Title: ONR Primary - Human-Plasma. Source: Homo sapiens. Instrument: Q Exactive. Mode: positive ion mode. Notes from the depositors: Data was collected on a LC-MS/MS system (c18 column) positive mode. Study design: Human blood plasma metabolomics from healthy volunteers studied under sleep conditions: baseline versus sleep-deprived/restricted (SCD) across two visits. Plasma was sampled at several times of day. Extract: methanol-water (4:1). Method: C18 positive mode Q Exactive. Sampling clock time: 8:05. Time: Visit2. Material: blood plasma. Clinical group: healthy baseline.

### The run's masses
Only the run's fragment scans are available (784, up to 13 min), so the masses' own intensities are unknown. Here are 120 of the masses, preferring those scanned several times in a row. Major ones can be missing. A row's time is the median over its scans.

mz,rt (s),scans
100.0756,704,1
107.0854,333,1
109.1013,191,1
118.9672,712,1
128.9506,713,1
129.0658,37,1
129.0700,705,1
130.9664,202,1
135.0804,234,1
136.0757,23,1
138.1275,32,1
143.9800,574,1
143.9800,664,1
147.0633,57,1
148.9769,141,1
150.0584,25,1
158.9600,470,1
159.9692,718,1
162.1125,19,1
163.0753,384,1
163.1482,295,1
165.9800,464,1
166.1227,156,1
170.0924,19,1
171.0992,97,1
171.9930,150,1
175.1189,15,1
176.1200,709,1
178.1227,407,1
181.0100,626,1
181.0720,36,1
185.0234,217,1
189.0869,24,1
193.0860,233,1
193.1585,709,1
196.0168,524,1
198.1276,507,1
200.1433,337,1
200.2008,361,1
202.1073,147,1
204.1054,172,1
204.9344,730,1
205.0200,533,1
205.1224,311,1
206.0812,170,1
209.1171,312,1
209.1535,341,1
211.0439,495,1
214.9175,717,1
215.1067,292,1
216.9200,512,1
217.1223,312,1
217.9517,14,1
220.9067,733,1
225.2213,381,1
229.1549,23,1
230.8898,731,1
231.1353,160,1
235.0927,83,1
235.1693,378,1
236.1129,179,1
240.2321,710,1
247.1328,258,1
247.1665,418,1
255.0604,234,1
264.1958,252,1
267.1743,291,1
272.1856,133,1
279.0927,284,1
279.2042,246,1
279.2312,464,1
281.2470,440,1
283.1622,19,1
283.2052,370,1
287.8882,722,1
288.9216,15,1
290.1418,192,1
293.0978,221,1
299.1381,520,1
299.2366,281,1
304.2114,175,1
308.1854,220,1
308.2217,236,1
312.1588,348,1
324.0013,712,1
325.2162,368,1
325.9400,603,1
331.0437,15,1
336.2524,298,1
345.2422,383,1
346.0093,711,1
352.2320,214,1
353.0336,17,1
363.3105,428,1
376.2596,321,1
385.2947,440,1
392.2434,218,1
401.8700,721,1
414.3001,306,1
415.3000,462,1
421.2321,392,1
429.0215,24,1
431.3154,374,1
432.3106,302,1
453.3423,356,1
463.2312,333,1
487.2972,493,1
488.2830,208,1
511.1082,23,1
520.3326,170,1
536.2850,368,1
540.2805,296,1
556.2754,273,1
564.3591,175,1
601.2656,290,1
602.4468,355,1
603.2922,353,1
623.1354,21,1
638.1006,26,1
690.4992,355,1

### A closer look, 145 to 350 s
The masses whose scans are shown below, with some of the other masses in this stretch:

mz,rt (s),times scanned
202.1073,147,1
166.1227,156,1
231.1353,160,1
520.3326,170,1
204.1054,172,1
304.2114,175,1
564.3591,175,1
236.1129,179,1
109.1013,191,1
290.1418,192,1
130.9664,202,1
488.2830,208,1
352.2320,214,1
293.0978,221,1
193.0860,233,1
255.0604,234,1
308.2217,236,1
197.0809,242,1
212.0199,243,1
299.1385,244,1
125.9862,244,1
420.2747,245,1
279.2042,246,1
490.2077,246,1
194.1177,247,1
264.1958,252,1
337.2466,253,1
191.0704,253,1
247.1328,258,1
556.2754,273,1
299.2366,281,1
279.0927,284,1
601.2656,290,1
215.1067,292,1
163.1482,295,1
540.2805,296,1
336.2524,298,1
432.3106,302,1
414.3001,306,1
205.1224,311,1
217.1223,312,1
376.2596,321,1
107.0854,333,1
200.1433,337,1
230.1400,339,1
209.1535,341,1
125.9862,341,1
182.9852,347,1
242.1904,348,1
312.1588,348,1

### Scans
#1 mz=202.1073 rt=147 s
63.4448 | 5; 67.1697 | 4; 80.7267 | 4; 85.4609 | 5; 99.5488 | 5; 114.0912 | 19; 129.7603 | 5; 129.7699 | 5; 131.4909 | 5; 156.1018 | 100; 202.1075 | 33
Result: C9H16NO4+; most likely C9H15NO4 as [M+H]+. No structure assigned.
Peak formulas, by exact mass: 202.1075 C9H16NO4+ precursor | 156.1018 C8H14NO2+ | 114.0912 C6H12NO+

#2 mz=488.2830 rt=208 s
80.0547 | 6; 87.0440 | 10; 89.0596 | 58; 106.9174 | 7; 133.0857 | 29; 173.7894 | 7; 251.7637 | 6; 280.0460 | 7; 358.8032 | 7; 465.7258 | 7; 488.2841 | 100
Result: By mass alone: 133.0857 C6H13O3+, 89.0596 C4H9O2+, 87.0440 C4H7O2+. Formula: undetermined. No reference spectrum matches.

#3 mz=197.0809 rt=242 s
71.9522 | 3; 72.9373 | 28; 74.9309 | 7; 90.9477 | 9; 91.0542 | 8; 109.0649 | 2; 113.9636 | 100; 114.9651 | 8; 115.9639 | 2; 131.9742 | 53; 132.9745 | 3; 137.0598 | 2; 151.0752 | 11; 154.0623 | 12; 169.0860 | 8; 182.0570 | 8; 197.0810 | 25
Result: C10H13O4+; most likely C10H12O4 as [M+H]+. No structure assigned. Much of the strong signal is not assigned to this ion.

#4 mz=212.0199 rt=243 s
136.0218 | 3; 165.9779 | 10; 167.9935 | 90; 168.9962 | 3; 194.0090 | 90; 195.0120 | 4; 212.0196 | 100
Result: Likely 2-(1,3-benzothiazol-2-ylsulfanyl)ethanol, OCCSc1nc2ccccc2s1 (C9H9NOS2, [M+H]+).
Peak formulas, by exact mass: 212.0196 C9H10NOS2+ precursor | 194.0090 C9H8NS2+ | 167.9935 C7H6NS2+ | 165.9779 C7H4NS2+
Ranked candidates for C9H9NOS2 [M+H]+: 2-(1,3-benzothiazol-2-ylsulfanyl)ethanol, OCCSc1nc2ccccc2s1: 79% | not listed: 21%

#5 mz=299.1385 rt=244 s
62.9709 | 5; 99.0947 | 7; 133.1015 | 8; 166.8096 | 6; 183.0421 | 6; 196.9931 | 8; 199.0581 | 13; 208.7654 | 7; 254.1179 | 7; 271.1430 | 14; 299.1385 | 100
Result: Tentative composition C17H19N2O3+. This scan alone may not settle the call.

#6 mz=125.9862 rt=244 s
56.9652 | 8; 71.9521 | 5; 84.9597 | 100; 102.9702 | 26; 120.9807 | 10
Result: Probably not a sample metabolite as such: calcium adduct ion, CaC3H4NO2+.

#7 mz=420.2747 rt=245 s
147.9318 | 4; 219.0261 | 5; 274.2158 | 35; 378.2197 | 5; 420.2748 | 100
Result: Tentative composition C24H38NO5+.
Peak formulas, by exact mass: 420.2748 C24H38NO5+ precursor | 274.2158 C18H28NO+

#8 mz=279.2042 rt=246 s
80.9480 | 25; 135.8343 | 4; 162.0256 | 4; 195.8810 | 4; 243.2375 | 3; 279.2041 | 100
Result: Tentative composition C14H28N2NaO2+. This ion alone may not settle the call.

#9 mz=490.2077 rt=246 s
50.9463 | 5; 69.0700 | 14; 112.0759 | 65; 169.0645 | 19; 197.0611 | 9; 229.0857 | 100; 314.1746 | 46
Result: C25H32NO9+; most likely C25H31NO9 as [M+H]+. No structure assigned. This scan alone may not settle the call.
Peak formulas, by exact mass: 314.1746 C19H24NO3+ | 229.0857 C14H13O3+ | 169.0645 C12H9O+ | 112.0759 C6H10NO+ | 69.0700 C5H9+
Ranked candidates for C25H31NO9 [M+H]+: COc1cc(C=CC=CC=CC(=O)N2CCCCC2)ccc1OC1OC(C(=O)O)C(O)C(O)C1O (in silico): 12% | not listed: 88%

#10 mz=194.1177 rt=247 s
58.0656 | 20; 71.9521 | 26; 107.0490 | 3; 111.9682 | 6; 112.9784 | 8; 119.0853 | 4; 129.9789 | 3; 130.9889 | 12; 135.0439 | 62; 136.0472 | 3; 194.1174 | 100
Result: C11H16NO2+; most likely C11H16NO2 as [M]+. No structure assigned.
Peak formulas, by exact mass: 194.1174 C11H16NO2+ precursor | 135.0439 C8H7O2+ | 119.0853 C9H11+ | 107.0490 C7H7O+ | 58.0656 C3H8N+
Ranked candidates for C11H16NO2 [M]+: (4-carboxyphenyl)methyl-trimethylazanium, C[N+](C)(C)Cc1ccc(C(=O)O)cc1: 48% | (3-carboxyphenyl)methyl-trimethylazanium, C[N+](C)(C)Cc1cccc(C(=O)O)c1: 3% | not listed: 49%

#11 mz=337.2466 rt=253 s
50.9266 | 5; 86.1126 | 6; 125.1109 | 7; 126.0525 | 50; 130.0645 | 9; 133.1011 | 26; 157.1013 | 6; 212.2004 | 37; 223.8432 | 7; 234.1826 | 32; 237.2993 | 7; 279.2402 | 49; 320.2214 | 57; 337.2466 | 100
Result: Tentative composition C17H34N2NaO3+.
Peak formulas, by exact mass: 337.2466 C17H34N2NaO3+ precursor | 279.2402 C15H32N2NaO+ | 234.1826 C13H25NNaO+ | 212.2004 C13H26NO+ | 157.1013 C12H13+ | 133.1011 C10H13+ | 130.0645 C9H8N+ | 126.0525 C4H9NNaO2+

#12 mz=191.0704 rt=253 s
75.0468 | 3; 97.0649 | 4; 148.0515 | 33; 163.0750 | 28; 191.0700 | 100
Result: C11H11O3+; most likely C11H10O3 as [M+H]+. No structure assigned.
Peak formulas, by exact mass: 191.0700 C11H11O3+ precursor | 163.0750 C10H11O2+ | 148.0515 C9H8O2+•
Ranked candidates for C11H10O3 [M+H]+: 4-hydroxy-3,6-dimethyl-1-benzofuran-2-carbaldehyde, Cc1cc(O)c2c(C)c(C=O)oc2c1: 35% | 7-methoxy-3-methyl-1-benzofuran-5-carbaldehyde, COc1cc(C=O)cc2c(C)coc12: 8% | 4-methoxy-2-methyl-1-benzofuran-7-carbaldehyde, COc1ccc(C=O)c2oc(C)cc12: 6% | not listed: 51%

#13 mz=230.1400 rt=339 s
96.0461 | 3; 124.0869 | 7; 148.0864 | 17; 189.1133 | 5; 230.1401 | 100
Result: C12H16N5+; most likely C12H15N5 as [M+H]+. No structure assigned.
Peak formulas, by exact mass: 230.1401 C12H16N5+ precursor | 189.1133 C10H13N4+ | 148.0864 C8H10N3+ | 124.0869 C6H10N3+

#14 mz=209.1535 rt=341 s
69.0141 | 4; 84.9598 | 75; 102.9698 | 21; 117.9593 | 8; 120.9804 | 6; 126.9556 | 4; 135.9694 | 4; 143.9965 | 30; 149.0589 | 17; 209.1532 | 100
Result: Tentative composition C13H21O2+. This scan alone may not settle the call. Much of the strong signal is not assigned to this ion.

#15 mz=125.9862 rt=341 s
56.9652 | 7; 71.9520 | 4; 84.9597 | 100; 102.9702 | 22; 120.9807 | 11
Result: Probably not a sample metabolite as such: calcium adduct ion, CaC3H4NO2+.

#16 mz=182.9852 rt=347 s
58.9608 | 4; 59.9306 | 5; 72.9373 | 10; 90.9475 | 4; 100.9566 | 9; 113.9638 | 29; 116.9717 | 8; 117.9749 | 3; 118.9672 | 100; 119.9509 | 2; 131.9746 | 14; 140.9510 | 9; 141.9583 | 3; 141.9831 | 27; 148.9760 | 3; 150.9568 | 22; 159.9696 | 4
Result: Likely inorganic or metal-containing ion.

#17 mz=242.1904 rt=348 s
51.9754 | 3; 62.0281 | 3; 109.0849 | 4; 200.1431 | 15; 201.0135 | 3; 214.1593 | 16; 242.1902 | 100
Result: Tentative composition C17H24N+.
Peak formulas, by exact mass: 242.1902 C17H24N+ precursor | 214.1593 C15H20N+ | 200.1431 C14H18N+
Ranked candidates for C17H23N [M+H]+: C=CCC1NC2(CCCCC2)Cc2ccccc21: 10% | N-cyclohexa-1,3-dien-1-yl-4-ethyl-3-propan-2-ylaniline, CCc1ccc(NC2=CC=CCC2)cc1C(C)C: 3% | CC=CC(=CCCC)c1cnc(C=CC)c(C)c1: 3% | not listed: 84%

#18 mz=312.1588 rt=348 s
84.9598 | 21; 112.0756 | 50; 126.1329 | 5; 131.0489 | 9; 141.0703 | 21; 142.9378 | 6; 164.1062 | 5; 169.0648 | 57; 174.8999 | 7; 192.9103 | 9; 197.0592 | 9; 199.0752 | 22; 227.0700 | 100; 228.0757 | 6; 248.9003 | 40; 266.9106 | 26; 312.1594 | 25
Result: [M+H]+ of C19H21NO3; best candidate, uncertain: Piperettine, O=C(C=CC=CC=Cc1ccc2c(c1)OCO2)N1CCCCC1.
Peak formulas, by exact mass: 312.1594 C19H22NO3+ precursor | 227.0700 C14H11O3+ | 199.0752 C13H11O2+ | 197.0592 C13H9O2+ | 169.0648 C12H9O+ | 164.1062 C10H14NO+ | 141.0703 C11H9+ | 131.0489 C9H7O+ | 112.0756 C6H10NO+
Ranked candidates for C19H21NO3 [M+H]+: Piperettine, O=C(C=CC=CC=Cc1ccc2c(c1)OCO2)N1CCCCC1: 68% | not listed: 32%

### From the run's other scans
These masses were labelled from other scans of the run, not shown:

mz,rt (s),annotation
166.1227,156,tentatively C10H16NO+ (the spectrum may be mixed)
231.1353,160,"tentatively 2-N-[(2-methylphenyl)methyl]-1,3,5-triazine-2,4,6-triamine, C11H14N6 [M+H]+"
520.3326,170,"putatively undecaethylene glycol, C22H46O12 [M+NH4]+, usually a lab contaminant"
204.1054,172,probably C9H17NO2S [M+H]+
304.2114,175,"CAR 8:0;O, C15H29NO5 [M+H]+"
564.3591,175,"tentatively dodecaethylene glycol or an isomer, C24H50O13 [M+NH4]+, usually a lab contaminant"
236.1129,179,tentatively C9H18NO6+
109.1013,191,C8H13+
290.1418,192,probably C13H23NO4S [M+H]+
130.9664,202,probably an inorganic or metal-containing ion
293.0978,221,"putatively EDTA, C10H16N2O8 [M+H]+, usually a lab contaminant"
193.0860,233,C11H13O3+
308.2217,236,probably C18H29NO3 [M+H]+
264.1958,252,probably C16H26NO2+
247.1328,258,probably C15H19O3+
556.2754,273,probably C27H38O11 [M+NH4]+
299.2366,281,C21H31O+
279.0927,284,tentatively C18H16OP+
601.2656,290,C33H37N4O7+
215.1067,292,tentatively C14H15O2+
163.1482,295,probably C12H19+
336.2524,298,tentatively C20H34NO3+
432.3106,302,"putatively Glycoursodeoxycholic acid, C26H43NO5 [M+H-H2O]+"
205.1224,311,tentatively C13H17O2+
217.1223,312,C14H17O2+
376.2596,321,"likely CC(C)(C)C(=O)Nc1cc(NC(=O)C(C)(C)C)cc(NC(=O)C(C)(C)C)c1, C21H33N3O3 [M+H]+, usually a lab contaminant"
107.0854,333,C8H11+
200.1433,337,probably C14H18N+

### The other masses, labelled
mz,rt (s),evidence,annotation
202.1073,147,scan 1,probably C9H15NO4 [M+H]+
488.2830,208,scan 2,unknown
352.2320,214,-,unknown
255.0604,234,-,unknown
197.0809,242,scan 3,probably C10H12O4 [M+H]+ (the spectrum may be mixed)
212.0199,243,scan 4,"likely 2-(1,3-benzothiazol-2-ylsulfanyl)ethanol, C9H9NOS2 [M+H]+, usually a lab contaminant"
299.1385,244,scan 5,tentatively C17H19N2O3+
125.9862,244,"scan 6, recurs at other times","probably a calcium adduct ion (perhaps background, or a peak's tail)"
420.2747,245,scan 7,tentatively C24H38NO5+
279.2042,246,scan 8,tentatively C14H28N2NaO2+
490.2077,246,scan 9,probably C25H31NO9 [M+H]+
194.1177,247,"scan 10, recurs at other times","probably C11H16NO2 [M]+ (perhaps background, or a peak's tail)"
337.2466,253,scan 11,tentatively C17H34N2NaO3+
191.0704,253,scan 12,probably C11H10O3 [M+H]+
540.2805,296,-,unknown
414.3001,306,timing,probably [M+H-2H2O]+ of the molecule that gives 432.3106 (putatively Glycoursodeoxycholic acid)
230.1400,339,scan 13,probably C12H15N5 [M+H]+
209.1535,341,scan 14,tentatively C13H21O2+ (the spectrum may be mixed)
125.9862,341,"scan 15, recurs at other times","probably a calcium adduct ion (perhaps background, or a peak's tail)"
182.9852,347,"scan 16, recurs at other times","probably an inorganic or metal-containing ion (perhaps background, or a peak's tail)"
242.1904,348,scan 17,tentatively C17H24N+
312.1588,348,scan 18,"tentatively Piperettine, C19H21NO3 [M+H]+"

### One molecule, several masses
- At 302 s, 2 masses probably come from one molecule, putatively Glycoursodeoxycholic acid (C26H43NO5): 432.3106 [M+H-H2O]+ and 414.3001 [M+H-2H2O]+.